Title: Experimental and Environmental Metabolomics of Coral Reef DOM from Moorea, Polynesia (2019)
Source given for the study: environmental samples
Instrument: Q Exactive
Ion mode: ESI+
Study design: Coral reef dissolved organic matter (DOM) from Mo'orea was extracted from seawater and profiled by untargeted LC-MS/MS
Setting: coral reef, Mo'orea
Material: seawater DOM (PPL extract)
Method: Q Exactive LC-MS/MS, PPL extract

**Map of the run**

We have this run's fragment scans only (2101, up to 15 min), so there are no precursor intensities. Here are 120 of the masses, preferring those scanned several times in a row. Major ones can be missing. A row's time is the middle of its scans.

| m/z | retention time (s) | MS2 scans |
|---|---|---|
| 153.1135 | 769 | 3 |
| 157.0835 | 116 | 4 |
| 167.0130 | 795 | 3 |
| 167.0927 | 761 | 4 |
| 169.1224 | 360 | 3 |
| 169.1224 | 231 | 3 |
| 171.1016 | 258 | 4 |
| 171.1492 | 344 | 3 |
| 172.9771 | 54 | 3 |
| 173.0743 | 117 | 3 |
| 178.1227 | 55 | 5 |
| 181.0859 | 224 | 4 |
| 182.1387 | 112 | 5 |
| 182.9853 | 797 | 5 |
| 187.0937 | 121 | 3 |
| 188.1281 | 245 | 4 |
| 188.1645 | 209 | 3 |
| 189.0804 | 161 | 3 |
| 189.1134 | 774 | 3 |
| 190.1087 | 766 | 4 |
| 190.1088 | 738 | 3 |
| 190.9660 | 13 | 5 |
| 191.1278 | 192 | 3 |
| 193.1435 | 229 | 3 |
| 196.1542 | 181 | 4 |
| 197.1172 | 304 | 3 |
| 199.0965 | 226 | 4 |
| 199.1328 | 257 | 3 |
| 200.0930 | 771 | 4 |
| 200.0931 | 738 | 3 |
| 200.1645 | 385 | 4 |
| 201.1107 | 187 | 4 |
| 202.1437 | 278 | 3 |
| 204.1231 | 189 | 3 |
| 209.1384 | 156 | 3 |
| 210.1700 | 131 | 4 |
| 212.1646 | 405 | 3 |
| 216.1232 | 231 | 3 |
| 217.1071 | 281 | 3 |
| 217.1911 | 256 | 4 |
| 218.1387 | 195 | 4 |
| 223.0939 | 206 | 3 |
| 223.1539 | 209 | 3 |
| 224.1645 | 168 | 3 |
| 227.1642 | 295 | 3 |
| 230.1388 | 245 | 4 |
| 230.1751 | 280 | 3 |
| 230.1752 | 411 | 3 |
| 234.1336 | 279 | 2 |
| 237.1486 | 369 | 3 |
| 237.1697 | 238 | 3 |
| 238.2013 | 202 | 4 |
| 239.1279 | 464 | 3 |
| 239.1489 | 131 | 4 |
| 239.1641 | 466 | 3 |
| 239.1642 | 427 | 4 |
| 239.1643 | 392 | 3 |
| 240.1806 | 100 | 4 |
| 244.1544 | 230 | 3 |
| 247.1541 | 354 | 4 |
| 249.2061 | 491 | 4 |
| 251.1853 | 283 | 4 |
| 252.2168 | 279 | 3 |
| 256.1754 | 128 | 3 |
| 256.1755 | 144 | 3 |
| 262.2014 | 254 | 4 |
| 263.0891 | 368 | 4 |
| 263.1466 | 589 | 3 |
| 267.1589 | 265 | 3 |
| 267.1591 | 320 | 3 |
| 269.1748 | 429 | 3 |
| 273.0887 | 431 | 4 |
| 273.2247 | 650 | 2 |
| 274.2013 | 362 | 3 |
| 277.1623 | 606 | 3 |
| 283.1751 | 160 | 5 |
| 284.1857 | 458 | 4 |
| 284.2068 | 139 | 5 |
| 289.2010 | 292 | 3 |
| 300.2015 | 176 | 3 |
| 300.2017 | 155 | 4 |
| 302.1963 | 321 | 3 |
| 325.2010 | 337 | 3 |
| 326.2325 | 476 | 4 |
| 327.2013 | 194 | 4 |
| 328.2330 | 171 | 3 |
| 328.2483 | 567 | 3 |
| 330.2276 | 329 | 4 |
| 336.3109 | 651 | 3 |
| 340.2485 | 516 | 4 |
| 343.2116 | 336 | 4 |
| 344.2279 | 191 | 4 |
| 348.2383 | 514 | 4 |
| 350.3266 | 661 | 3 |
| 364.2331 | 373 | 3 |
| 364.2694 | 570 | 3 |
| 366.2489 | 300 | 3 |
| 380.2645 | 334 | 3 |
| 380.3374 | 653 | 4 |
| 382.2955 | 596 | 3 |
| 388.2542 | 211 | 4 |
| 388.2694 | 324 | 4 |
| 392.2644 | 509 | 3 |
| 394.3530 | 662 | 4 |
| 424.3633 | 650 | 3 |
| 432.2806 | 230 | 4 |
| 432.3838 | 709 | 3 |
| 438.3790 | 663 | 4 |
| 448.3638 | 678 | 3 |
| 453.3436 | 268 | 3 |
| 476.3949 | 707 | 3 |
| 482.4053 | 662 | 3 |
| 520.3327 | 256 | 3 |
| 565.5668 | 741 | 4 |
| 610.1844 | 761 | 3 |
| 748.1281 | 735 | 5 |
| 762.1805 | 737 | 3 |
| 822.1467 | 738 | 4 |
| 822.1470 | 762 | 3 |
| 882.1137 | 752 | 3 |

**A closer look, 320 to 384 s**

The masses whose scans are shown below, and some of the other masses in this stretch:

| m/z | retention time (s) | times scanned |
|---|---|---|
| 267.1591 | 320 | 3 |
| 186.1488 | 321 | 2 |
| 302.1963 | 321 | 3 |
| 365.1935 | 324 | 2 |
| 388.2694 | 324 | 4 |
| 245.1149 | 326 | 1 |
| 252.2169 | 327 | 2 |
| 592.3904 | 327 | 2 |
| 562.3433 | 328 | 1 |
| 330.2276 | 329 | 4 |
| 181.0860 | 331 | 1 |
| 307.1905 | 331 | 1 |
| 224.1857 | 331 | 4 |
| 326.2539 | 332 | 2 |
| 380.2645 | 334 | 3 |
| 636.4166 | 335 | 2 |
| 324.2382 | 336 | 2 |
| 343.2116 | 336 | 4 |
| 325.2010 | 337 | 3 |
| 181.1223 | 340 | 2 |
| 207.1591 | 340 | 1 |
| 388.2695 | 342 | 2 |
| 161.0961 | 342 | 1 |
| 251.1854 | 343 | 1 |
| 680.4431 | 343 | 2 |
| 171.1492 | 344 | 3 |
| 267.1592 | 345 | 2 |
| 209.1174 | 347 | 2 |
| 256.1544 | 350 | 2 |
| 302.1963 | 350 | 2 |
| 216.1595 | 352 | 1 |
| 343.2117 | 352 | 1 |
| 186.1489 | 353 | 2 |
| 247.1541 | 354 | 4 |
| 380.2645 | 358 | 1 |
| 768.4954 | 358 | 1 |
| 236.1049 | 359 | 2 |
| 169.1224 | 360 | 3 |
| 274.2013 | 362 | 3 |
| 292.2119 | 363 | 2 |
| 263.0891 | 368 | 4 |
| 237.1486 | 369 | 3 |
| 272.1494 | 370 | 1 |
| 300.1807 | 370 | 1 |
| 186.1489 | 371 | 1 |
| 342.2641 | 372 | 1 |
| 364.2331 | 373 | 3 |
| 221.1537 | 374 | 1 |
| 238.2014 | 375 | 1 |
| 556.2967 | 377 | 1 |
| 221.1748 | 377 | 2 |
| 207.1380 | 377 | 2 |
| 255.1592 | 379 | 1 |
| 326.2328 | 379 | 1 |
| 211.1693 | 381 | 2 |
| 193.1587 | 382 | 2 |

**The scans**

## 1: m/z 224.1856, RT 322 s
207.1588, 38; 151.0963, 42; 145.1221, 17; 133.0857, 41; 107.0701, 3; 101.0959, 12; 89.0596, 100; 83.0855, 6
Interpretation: Best structure, with high confidence: Triethylene glycol monobutyl ether, CCCCOCCOCCOCCO (C10H22O4, [M+NH4]+). Estimated probability 0.96. Likely class: Organooxygen compounds.
Possible structures for C10H22O4 [M+NH4]+ (probability):
Triethylene glycol monobutyl ether, CCCCOCCOCCOCCO (96%)
not listed (4%)
Peaks:
83.0855: C6H11+
89.0596: C4H9O2+
101.0959: C6H13O+
145.1221: C8H17O2+
151.0963: C6H15O4+ loss of C4H11N
207.1588: C10H23O4+ loss of NH3

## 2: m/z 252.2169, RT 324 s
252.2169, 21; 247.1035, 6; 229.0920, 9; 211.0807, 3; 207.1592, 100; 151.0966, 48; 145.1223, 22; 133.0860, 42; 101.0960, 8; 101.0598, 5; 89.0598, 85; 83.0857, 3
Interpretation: Likely formula C12H26O4 ([M+NH4]+, ion C12H30NO4+). Estimated probability 0.96. Likely class: Organooxygen compounds.
Peaks:
89.0598: C4H9O2+
101.0598: C5H9O2+
101.0960: C6H13O+
133.0860: C6H13O3+
151.0966: C6H15O4+ loss of C6H15N
207.1592: C10H23O4+ loss of C2H7N
252.2169: precursor

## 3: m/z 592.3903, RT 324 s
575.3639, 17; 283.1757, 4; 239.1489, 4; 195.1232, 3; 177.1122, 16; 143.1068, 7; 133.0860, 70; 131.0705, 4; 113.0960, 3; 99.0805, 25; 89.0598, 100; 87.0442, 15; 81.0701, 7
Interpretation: Likely formula C26H54O13 ([M+NH4]+, ion C26H58NO13+). Estimated probability 0.99. Likely class: Organooxygen compounds.
Peaks:
81.0701: C6H9+
87.0442: C4H7O2+
89.0598: C4H9O2+
99.0805: C6H11O+
133.0860: C6H13O3+
143.1068: C8H15O2+
177.1122: C8H17O4+
239.1489: C10H23O6+
575.3639: C26H55O13+ loss of NH3

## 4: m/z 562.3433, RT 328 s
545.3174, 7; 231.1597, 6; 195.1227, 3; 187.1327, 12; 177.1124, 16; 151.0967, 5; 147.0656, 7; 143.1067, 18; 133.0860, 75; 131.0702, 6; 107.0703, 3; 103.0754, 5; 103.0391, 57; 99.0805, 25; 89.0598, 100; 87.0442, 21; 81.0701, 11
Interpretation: Likely formula C24H48O13 ([M+NH4]+, ion C24H52NO13+). Estimated probability 1.00.
Peaks:
81.0701: C6H9+
87.0442: C4H7O2+
89.0598: C4H9O2+
99.0805: C6H11O+
103.0391: C4H7O3+
103.0754: C5H11O2+
131.0702: C6H11O3+
133.0860: C6H13O3+
143.1067: C8H15O2+
147.0656: C6H11O4+
151.0967: C6H15O4+
177.1124: C8H17O4+
187.1327: C10H19O3+
231.1597: C12H23O4+
545.3174: C24H49O13+ loss of NH3

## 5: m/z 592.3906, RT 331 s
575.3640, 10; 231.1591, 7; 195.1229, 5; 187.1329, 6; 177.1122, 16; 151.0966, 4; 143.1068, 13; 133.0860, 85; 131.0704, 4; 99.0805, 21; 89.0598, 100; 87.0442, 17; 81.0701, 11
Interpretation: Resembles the [M+NH4]+ spectrum of dodecaethylene glycol (OCCOCCOCCOCCOCCOCCOCCOCCOCCOCCOCCOCCO, m/z 564.3590); the precursor differs by +C2H4. Formula C26H54O13, [M+NH4]+. The scaffold is a hypothesis.
Peaks:
87.0442: C4H7O2+
89.0598: C4H9O2+
131.0704: C6H11O3+
133.0860: C6H13O3+
177.1122: C8H17O4+
575.3640: C26H55O13+ loss of NH3

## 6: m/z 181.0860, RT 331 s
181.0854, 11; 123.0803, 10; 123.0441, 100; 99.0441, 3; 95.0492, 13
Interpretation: The ion is C10H13O3+. Estimated probability 1.00.
Peaks:
95.0492: C6H7O+ loss of C4H6O2
123.0441: C7H7O2+ loss of C3H6O
123.0803: C8H11O+ loss of C2H2O2
181.0854: precursor

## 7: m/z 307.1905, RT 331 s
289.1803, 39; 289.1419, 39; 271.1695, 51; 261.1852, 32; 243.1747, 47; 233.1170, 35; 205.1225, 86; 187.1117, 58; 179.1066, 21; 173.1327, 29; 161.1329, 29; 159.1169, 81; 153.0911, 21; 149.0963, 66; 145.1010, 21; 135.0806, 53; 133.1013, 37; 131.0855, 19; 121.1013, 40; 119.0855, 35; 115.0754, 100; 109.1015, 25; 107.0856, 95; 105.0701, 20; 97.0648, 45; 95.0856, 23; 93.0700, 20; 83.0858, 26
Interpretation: The ion is C18H27O4+. Estimated probability 1.00.
Peaks:
83.0858: C6H11+
93.0700: C7H9+
95.0856: C7H11+
97.0648: C6H9O+
105.0701: C8H9+
107.0856: C8H11+
109.1015: C8H13+ loss of C10H14O4
115.0754: C6H11O2+ loss of C12H16O2
119.0855: C9H11+ loss of C9H16O4
131.0855: C10H11+ loss of C8H16O4
133.1013: C10H13+ loss of C8H14O4
135.0806: C9H11O+ loss of C9H16O3
145.1010: C11H13+ loss of C7H14O4
149.0963: C10H13O+ loss of C8H14O3
153.0911: C9H13O2+ loss of C9H14O2
159.1169: C12H15+ loss of C6H12O4
161.1329: C12H17+ loss of C6H10O4
173.1327: C13H17+ loss of C5H10O4
179.1066: C11H15O2+ loss of C7H12O2
187.1117: C13H15O+ loss of C5H12O3
205.1225: C13H17O2+ loss of C5H10O2
233.1170: C14H17O3+ loss of C4H10O
243.1747: C17H23O+ loss of CH2O2 + H2O
261.1852: C17H25O2+ loss of CH2O2
271.1695: C18H23O2+ loss of 2 H2O
289.1803: C18H25O3+ loss of H2O

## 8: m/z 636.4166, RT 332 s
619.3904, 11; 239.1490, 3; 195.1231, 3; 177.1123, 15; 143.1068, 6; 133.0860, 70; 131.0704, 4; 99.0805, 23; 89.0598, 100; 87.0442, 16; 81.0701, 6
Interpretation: Likely formula C28H58O14 ([M+NH4]+, ion C28H62NO14+). Estimated probability 0.99.
Peaks:
81.0701: C6H9+
87.0442: C4H7O2+
89.0598: C4H9O2+
99.0805: C6H11O+
131.0704: C6H11O3+
133.0860: C6H13O3+
143.1068: C8H15O2+
177.1123: C8H17O4+
619.3904: C28H59O14+ loss of NH3

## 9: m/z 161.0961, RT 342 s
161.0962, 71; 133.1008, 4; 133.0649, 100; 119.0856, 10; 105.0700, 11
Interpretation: The ion is C11H13O+. Estimated probability 1.00.
Peaks:
105.0700: C8H9+ loss of C3H4O
119.0856: C9H11+ loss of C2H2O
133.0649: C9H9O+ loss of C2H4
133.1008: C10H13+ loss of CO
161.0962: precursor

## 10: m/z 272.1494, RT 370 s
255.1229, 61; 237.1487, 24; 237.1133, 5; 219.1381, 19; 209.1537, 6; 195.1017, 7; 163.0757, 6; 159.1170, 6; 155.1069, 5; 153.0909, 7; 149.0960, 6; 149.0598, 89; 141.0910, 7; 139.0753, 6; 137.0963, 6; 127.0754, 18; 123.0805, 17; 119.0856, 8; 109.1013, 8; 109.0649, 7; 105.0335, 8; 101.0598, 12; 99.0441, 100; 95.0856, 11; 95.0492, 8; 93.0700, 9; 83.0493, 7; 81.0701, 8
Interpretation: Likely formula C13H18O5 ([M+NH4]+, ion C13H22NO5+). Estimated probability 0.99.
Peaks:
81.0701: C6H9+ loss of C7H13NO5
83.0493: C5H7O+ loss of C8H15NO4
93.0700: C7H9+ loss of C6H13NO5
95.0492: C6H7O+ loss of C7H15NO4
95.0856: C7H11+ loss of C6H11NO5
99.0441: C5H7O2+ loss of C8H15NO3
101.0598: C5H9O2+ loss of C8H13NO3
105.0335: C7H5O+
109.0649: C7H9O+ loss of C6H13NO4
109.1013: C8H13+ loss of C5H9NO5
119.0856: C9H11+ loss of C4H11NO5
123.0805: C8H11O+ loss of C5H11NO4
127.0754: C7H11O2+ loss of C6H11NO3
137.0963: C9H13O+ loss of C4H9NO4
139.0753: C8H11O2+ loss of C5H11NO3
141.0910: C8H13O2+ loss of C5H9NO3
149.0598: C9H9O2+
149.0960: C10H13O+ loss of C3H9NO4
153.0909: C9H13O2+ loss of C4H9NO3
155.1069: C9H15O2+ loss of C4H7NO3
159.1170: C12H15+
163.0757: C10H11O2+
195.1017: C11H15O3+ loss of C2H7NO2
255.1229: C13H19O5+ loss of NH3

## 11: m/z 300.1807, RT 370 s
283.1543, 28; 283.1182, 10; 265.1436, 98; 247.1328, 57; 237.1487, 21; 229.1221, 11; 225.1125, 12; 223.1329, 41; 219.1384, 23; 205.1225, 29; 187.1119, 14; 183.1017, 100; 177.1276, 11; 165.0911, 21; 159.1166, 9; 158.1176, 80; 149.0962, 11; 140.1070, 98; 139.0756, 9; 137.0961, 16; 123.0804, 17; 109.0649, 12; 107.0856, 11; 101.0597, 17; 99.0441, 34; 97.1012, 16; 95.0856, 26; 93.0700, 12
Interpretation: The ion is C15H26NO5+. Estimated probability 1.00.
Peaks:
93.0700: C7H9+
95.0856: C7H11+
97.1012: C7H13+
99.0441: C5H7O2+
101.0597: C5H9O2+ loss of C10H17NO3
107.0856: C8H11+ loss of C7H15NO5
109.0649: C7H9O+ loss of C8H17NO4
123.0804: C8H11O+ loss of C7H15NO4
137.0961: C9H13O+ loss of C6H13NO4
139.0756: C8H11O2+ loss of C7H15NO3
149.0962: C10H13O+ loss of C5H13NO4
158.1176: C8H16NO2+ loss of C7H10O3
159.1166: C12H15+
165.0911: C10H13O2+ loss of C5H13NO3
177.1276: C12H17O+ loss of C3H9NO4
183.1017: C10H15O3+ loss of C5H11NO2
187.1119: C13H15O+
205.1225: C13H17O2+
219.1384: C14H19O2+
223.1329: C13H19O3+ loss of C2H7NO2
225.1125: C12H17O4+ loss of C3H9NO
229.1221: C15H17O2+
237.1487: C14H21O3+ loss of CH5NO2
247.1328: C15H19O3+ loss of 2 H2O + NH3
265.1436: C15H21O4+ loss of H2O + NH3
283.1543: C15H23O5+ loss of NH3

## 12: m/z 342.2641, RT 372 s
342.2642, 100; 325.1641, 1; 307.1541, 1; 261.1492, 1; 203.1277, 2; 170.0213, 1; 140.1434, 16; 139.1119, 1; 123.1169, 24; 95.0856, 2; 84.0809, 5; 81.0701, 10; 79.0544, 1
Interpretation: The ion is C19H36NO4+. Estimated probability 1.00. Likely class: Fatty Acyls.
Peaks:
81.0701: C6H9+
84.0809: C5H10N+
95.0856: C7H11+
123.1169: C9H15+
140.1434: C9H18N+
203.1277: C10H19O4+ loss of C9H17N
342.2642: precursor

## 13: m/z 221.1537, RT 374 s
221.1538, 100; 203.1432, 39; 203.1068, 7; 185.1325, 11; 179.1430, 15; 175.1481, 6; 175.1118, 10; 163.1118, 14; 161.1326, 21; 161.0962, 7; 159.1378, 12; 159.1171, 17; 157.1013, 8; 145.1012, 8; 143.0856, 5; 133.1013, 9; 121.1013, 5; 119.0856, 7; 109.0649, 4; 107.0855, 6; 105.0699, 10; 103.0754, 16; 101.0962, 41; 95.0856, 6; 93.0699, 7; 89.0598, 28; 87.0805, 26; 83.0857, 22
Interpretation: The ion is C14H21O2+. Estimated probability 1.00.
Peaks:
83.0857: C6H11+ loss of C8H10O2
87.0805: C5H11O+ loss of C9H10O
93.0699: C7H9+ loss of C7H12O2
95.0856: C7H11+ loss of C7H10O2
101.0962: C6H13O+ loss of C8H8O
103.0754: C5H11O2+ loss of C9H10
105.0699: C8H9+ loss of C6H12O2
107.0855: C8H11+ loss of C6H10O2
109.0649: C7H9O+ loss of C7H12O
119.0856: C9H11+ loss of C5H10O2
133.1013: C10H13+ loss of C4H8O2
143.0856: C11H11+
145.1012: C11H13+ loss of C3H8O2
157.1013: C12H13+
159.1171: C12H15+ loss of C2H6O2
161.0962: C11H13O+ loss of C3H8O
161.1326: C12H17+ loss of C2H4O2
163.1118: C11H15O+ loss of C3H6O
175.1118: C12H15O+ loss of C2H6O
175.1481: C13H19+ loss of CH2O2
179.1430: C12H19O+ loss of C2H2O
185.1325: C14H17+ loss of 2 H2O
203.1432: C14H19O+ loss of H2O
221.1538: precursor

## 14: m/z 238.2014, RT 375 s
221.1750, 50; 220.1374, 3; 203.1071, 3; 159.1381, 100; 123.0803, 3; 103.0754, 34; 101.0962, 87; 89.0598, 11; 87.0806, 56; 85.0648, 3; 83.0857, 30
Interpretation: Likely formula C11H24O4 ([M+NH4]+, ion C11H28NO4+). Estimated probability 0.99. Likely class: Organooxygen compounds.
Peaks:
83.0857: C6H11+
87.0806: C5H11O+
89.0598: C4H9O2+
101.0962: C6H13O+
103.0754: C5H11O2+
159.1381: C9H19O2+
221.1750: C11H25O4+ loss of NH3

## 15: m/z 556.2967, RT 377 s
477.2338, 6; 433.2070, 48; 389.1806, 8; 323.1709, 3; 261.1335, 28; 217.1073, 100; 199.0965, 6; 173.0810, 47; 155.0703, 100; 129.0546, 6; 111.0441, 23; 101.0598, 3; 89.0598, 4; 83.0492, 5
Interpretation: Likely formula C24H42O13 ([M+NH4]+, ion C24H46NO13+). Estimated probability 0.97. Likely class: Carboxylic acids and derivatives.
Possible structures for C24H42O13 [M+NH4]+ (probability):
O=C(CCCCC(=O)OCCOCCOC(=O)CCCCC(=O)OCCOCCO)OCCOCCO (in silico) (18%)
not listed (82%)
Peaks:
83.0492: C5H7O+
111.0441: C6H7O2+
129.0546: C6H9O3+
155.0703: C8H11O3+
173.0810: C8H13O4+
199.0965: C10H15O4+
217.1073: C10H17O5+
261.1335: C12H21O6+
477.2338: C22H37O11+

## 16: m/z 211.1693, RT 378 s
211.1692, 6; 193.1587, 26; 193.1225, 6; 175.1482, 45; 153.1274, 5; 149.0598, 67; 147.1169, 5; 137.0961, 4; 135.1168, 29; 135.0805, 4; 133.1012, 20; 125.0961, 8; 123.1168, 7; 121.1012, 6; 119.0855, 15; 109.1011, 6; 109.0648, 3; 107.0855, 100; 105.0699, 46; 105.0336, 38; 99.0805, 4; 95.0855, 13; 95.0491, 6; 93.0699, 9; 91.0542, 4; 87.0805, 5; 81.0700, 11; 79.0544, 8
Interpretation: Likely formula C13H22O2 ([M+H]+, ion C13H23O2+). Estimated probability 0.92.
Peaks:
79.0544: C6H7+ loss of C7H16O2
81.0700: C6H9+ loss of C7H14O2
87.0805: C5H11O+ loss of C8H12O
91.0542: C7H7+
93.0699: C7H9+ loss of C6H14O2
95.0491: C6H7O+ loss of C7H16O
95.0855: C7H11+ loss of C6H12O2
99.0805: C6H11O+ loss of C7H12O
105.0699: C8H9+
107.0855: C8H11+ loss of C5H12O2
109.1011: C8H13+ loss of C5H10O2
123.1168: C9H15+ loss of C4H8O2
125.0961: C8H13O+ loss of C5H10O
133.1012: C10H13+
135.1168: C10H15+ loss of C3H8O2
147.1169: C11H15+
153.1274: C10H17O+ loss of C3H6O
175.1482: C13H19+ loss of 2 H2O
193.1587: C13H21O+ loss of H2O
211.1692: precursor

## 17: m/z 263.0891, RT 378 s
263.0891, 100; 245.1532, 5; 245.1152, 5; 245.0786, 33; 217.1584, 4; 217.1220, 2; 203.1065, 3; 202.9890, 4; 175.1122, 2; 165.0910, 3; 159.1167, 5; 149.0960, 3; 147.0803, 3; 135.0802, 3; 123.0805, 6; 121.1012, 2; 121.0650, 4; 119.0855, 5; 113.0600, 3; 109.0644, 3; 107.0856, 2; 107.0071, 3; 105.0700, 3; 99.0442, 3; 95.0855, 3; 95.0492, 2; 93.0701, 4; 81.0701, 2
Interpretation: Likely formula C12H16O5 ([M+Na]+, ion C12H16NaO5+). Estimated probability 0.91.
Peaks:
81.0701: C6H9+ loss of C6H7NaO5
93.0701: C7H9+ loss of C5H7NaO5
95.0492: C6H7O+ loss of C6H9NaO4
95.0855: C7H11+ loss of C5H5NaO5
99.0442: C5H7O2+ loss of C7H9NaO3
105.0700: C8H9+ loss of C4H7NaO5
107.0856: C8H11+ loss of C4H5NaO5
109.0644: C7H9O+ loss of C5H7NaO4
113.0600: C6H9O2+ loss of C6H7NaO3
119.0855: C9H11+ loss of C3H5NaO5
121.0650: C8H9O+ loss of C4H7NaO4
123.0805: C8H11O+ loss of C4H5NaO4
135.0802: C9H11O+ loss of C3H5NaO4
147.0803: C10H11O+ loss of C2H5NaO4
149.0960: C10H13O+ loss of C2H3NaO4
165.0910: C10H13O2+ loss of C2H3NaO3
245.0786: C12H14NaO4+ loss of H2O
263.0891: precursor

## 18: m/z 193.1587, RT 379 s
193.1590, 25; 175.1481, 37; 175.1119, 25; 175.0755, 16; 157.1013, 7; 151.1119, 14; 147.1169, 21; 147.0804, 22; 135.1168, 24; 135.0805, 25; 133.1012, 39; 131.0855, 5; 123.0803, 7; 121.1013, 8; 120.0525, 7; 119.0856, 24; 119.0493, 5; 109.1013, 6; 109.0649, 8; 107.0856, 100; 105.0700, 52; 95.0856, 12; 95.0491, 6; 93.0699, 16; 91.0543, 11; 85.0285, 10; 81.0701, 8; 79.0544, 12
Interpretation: Elutes with scan 16, and together they fit one molecule, C13H22O2, as [M+H]+ there and [M+H-H2O]+ here. So this ion is probably C13H21O+.
Peaks:
79.0544: C6H7+ loss of C7H14O
81.0701: C6H9+ loss of C7H12O
91.0543: C7H7+ loss of C6H14O
93.0699: C7H9+ loss of C6H12O
95.0491: C6H7O+ loss of C7H14
95.0856: C7H11+ loss of C6H10O
105.0700: C8H9+ loss of C5H12O
107.0856: C8H11+ loss of C5H10O
109.0649: C7H9O+ loss of C6H12
109.1013: C8H13+ loss of C5H8O
119.0856: C9H11+ loss of C4H10O
123.0803: C8H11O+ loss of C5H10
131.0855: C10H11+
133.1012: C10H13+ loss of C3H8O
135.0805: C9H11O+ loss of C4H10
135.1168: C10H15+ loss of C3H6O
147.1169: C11H15+ loss of C2H6O
151.1119: C10H15O+ loss of C3H6
175.1481: C13H19+ loss of H2O
193.1590: precursor

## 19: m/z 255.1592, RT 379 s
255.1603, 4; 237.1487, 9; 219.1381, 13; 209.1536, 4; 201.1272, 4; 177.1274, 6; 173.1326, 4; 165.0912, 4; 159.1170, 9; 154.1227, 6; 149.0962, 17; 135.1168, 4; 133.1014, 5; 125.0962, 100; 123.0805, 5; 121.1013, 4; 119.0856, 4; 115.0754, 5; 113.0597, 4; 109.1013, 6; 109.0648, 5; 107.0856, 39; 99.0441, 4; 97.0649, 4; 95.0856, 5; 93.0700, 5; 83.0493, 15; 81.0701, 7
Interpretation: The ion is C14H23O4+. Estimated probability 1.00.
Peaks:
81.0701: C6H9+ loss of C8H14O4
83.0493: C5H7O+ loss of C9H16O3
93.0700: C7H9+ loss of C7H14O4
95.0856: C7H11+ loss of C7H12O4
97.0649: C6H9O+ loss of C8H14O3
107.0856: C8H11+ loss of C6H12O4
109.0648: C7H9O+ loss of C7H14O3
109.1013: C8H13+ loss of C6H10O4
115.0754: C6H11O2+ loss of C8H12O2
119.0856: C9H11+ loss of C5H12O4
123.0805: C8H11O+ loss of C6H12O3
125.0962: C8H13O+ loss of C6H10O3
133.1014: C10H13+ loss of C4H10O4
149.0962: C10H13O+ loss of C4H10O3
159.1170: C12H15+
173.1326: C13H17+
177.1274: C12H17O+ loss of C2H6O3
219.1381: C14H19O2+ loss of 2 H2O
237.1487: C14H21O3+ loss of H2O
255.1603: precursor

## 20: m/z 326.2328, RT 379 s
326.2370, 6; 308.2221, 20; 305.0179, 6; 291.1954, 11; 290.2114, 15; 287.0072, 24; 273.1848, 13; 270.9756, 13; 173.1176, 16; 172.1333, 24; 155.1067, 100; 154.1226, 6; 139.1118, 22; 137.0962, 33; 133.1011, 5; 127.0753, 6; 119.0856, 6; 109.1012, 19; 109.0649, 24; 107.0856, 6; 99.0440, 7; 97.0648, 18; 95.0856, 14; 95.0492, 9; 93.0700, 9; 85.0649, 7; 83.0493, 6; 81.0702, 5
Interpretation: The ion is C18H32NO4+. Estimated probability 0.99.
Peaks:
81.0702: C6H9+
83.0493: C5H7O+
85.0649: C5H9O+
93.0700: C7H9+
95.0492: C6H7O+
95.0856: C7H11+
97.0648: C6H9O+
99.0440: C5H7O2+
107.0856: C8H11+
109.0649: C7H9O+
109.1012: C8H13+
119.0856: C9H11+
127.0753: C7H11O2+ loss of C11H21NO2
133.1011: C10H13+ loss of C8H19NO4
137.0962: C9H13O+ loss of C9H19NO3
139.1118: C9H15O+ loss of C9H17NO3
154.1226: C9H16NO+ loss of C9H16O3
155.1067: C9H15O2+ loss of C9H17NO2
172.1333: C9H18NO2+ loss of C9H14O2
173.1176: C9H17O3+ loss of C9H15NO
273.1848: C18H25O2+ loss of 2 H2O + NH3
290.2114: C18H28NO2+ loss of 2 H2O
291.1954: C18H27O3+ loss of H2O + NH3
308.2221: C18H30NO3+ loss of H2O

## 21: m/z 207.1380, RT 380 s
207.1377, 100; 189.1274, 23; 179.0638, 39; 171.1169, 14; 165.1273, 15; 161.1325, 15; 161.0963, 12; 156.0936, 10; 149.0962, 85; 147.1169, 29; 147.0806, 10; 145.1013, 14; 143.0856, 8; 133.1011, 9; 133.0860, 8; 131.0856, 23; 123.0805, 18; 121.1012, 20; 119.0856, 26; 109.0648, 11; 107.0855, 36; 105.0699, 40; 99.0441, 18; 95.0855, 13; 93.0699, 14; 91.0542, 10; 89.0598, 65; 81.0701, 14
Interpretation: The ion is C13H19O2+. Estimated probability 1.00.
Peaks:
81.0701: C6H9+ loss of C7H10O2
91.0542: C7H7+ loss of C6H12O2
93.0699: C7H9+ loss of C6H10O2
95.0855: C7H11+ loss of C6H8O2
99.0441: C5H7O2+ loss of C8H12
105.0699: C8H9+ loss of C5H10O2
107.0855: C8H11+ loss of C5H8O2
109.0648: C7H9O+ loss of C6H10O
119.0856: C9H11+ loss of C4H8O2
123.0805: C8H11O+ loss of C5H8O
131.0856: C10H11+ loss of C3H8O2
133.1011: C10H13+ loss of C3H6O2
143.0856: C11H11+
145.1013: C11H13+ loss of C2H6O2
147.0806: C10H11O+ loss of C3H8O
147.1169: C11H15+ loss of C2H4O2
149.0962: C10H13O+ loss of C3H6O
156.0936: C12H12+•
161.0963: C11H13O+ loss of C2H6O
161.1325: C12H17+ loss of CH2O2
165.1273: C11H17O+ loss of C2H2O
171.1169: C13H15+ loss of 2 H2O
189.1274: C13H17O+ loss of H2O
207.1377: precursor

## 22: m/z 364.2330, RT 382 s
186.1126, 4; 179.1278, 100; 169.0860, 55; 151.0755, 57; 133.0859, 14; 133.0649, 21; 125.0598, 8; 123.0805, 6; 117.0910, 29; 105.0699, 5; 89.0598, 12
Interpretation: Likely formula C17H30O7 ([M+NH4]+, ion C17H34NO7+). Estimated probability 0.95.
Peaks:
89.0598: C4H9O2+
105.0699: C8H9+
117.0910: C6H13O2+
123.0805: C8H11O+
125.0598: C7H9O2+
133.0649: C9H9O+
133.0859: C6H13O3+
151.0755: C9H11O2+
169.0860: C9H13O3+
179.1278: C8H19O4+ loss of C9H15NO3

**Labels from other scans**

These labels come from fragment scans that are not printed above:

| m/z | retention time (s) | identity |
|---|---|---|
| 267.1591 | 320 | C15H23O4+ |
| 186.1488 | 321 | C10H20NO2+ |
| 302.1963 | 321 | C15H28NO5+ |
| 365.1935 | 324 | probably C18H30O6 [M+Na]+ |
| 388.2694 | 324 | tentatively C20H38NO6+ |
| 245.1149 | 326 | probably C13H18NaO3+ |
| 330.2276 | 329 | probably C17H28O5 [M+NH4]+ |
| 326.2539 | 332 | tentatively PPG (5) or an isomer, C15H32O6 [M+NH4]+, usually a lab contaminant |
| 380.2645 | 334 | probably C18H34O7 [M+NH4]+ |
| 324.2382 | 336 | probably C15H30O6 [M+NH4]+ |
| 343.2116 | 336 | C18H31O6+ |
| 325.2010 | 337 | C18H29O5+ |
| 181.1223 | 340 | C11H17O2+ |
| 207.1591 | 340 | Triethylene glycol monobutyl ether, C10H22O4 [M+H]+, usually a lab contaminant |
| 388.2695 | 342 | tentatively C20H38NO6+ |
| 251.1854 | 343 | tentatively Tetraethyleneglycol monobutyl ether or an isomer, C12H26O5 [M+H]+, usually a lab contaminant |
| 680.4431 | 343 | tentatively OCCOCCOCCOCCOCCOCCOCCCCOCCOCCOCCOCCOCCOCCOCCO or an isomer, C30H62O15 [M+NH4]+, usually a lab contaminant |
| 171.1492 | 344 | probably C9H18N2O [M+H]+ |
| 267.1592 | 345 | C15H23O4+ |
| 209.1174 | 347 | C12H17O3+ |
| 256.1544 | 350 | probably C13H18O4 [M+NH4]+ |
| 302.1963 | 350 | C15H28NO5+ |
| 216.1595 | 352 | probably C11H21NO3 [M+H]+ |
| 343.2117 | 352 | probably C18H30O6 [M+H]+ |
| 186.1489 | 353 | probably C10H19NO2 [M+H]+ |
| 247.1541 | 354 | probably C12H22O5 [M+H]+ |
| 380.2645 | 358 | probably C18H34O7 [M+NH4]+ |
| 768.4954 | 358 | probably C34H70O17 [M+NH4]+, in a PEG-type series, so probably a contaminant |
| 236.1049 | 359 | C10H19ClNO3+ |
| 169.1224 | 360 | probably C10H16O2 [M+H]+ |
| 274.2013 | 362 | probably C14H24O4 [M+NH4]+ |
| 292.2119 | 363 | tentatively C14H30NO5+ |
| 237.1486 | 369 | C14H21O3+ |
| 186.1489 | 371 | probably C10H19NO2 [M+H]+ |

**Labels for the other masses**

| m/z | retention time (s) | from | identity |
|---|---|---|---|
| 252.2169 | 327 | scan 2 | probably C12H26O4 [M+NH4]+ |
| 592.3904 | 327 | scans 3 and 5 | probably C26H54O13 [M+NH4]+, in a PEG-type series, so probably a contaminant |
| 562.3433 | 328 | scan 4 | probably C24H48O13 [M+NH4]+ |
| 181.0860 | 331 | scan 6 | C10H13O3+ |
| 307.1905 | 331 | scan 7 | C18H27O4+ |
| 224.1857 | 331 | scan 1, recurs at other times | Triethylene glycol monobutyl ether, C10H22O4 [M+NH4]+, usually a lab contaminant (perhaps background, or a peak's tail) |
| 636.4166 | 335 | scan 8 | probably C28H58O14 [M+NH4]+, in a PEG-type series, so probably a contaminant |
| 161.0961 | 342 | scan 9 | C11H13O+ |
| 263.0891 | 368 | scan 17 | probably C12H16O5 [M+Na]+ |
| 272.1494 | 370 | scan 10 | probably C13H18O5 [M+NH4]+ |
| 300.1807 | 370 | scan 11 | C15H26NO5+ |
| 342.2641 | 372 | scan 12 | C19H36NO4+ |
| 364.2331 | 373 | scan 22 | probably C17H30O7 [M+NH4]+ |
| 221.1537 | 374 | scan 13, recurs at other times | C14H21O2+ (perhaps background, or a peak's tail) |
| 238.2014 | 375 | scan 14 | probably C11H24O4 [M+NH4]+ |
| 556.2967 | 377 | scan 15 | probably C24H42O13 [M+NH4]+ |
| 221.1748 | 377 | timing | probably [M+H]+ of the molecule that gives 238.2014 (C11H24O4) |
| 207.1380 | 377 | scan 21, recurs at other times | C13H19O2+ (perhaps background, or a peak's tail) |
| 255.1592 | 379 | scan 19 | C14H23O4+ |
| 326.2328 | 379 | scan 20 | C18H32NO4+ |
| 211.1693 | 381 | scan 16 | probably C13H22O2 [M+H]+ |
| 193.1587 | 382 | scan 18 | C13H21O+ |

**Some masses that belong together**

- At 375 s, 2 masses probably come from one molecule, C11H24O4: 238.2014 [M+NH4]+ and 221.1748 [M+H]+.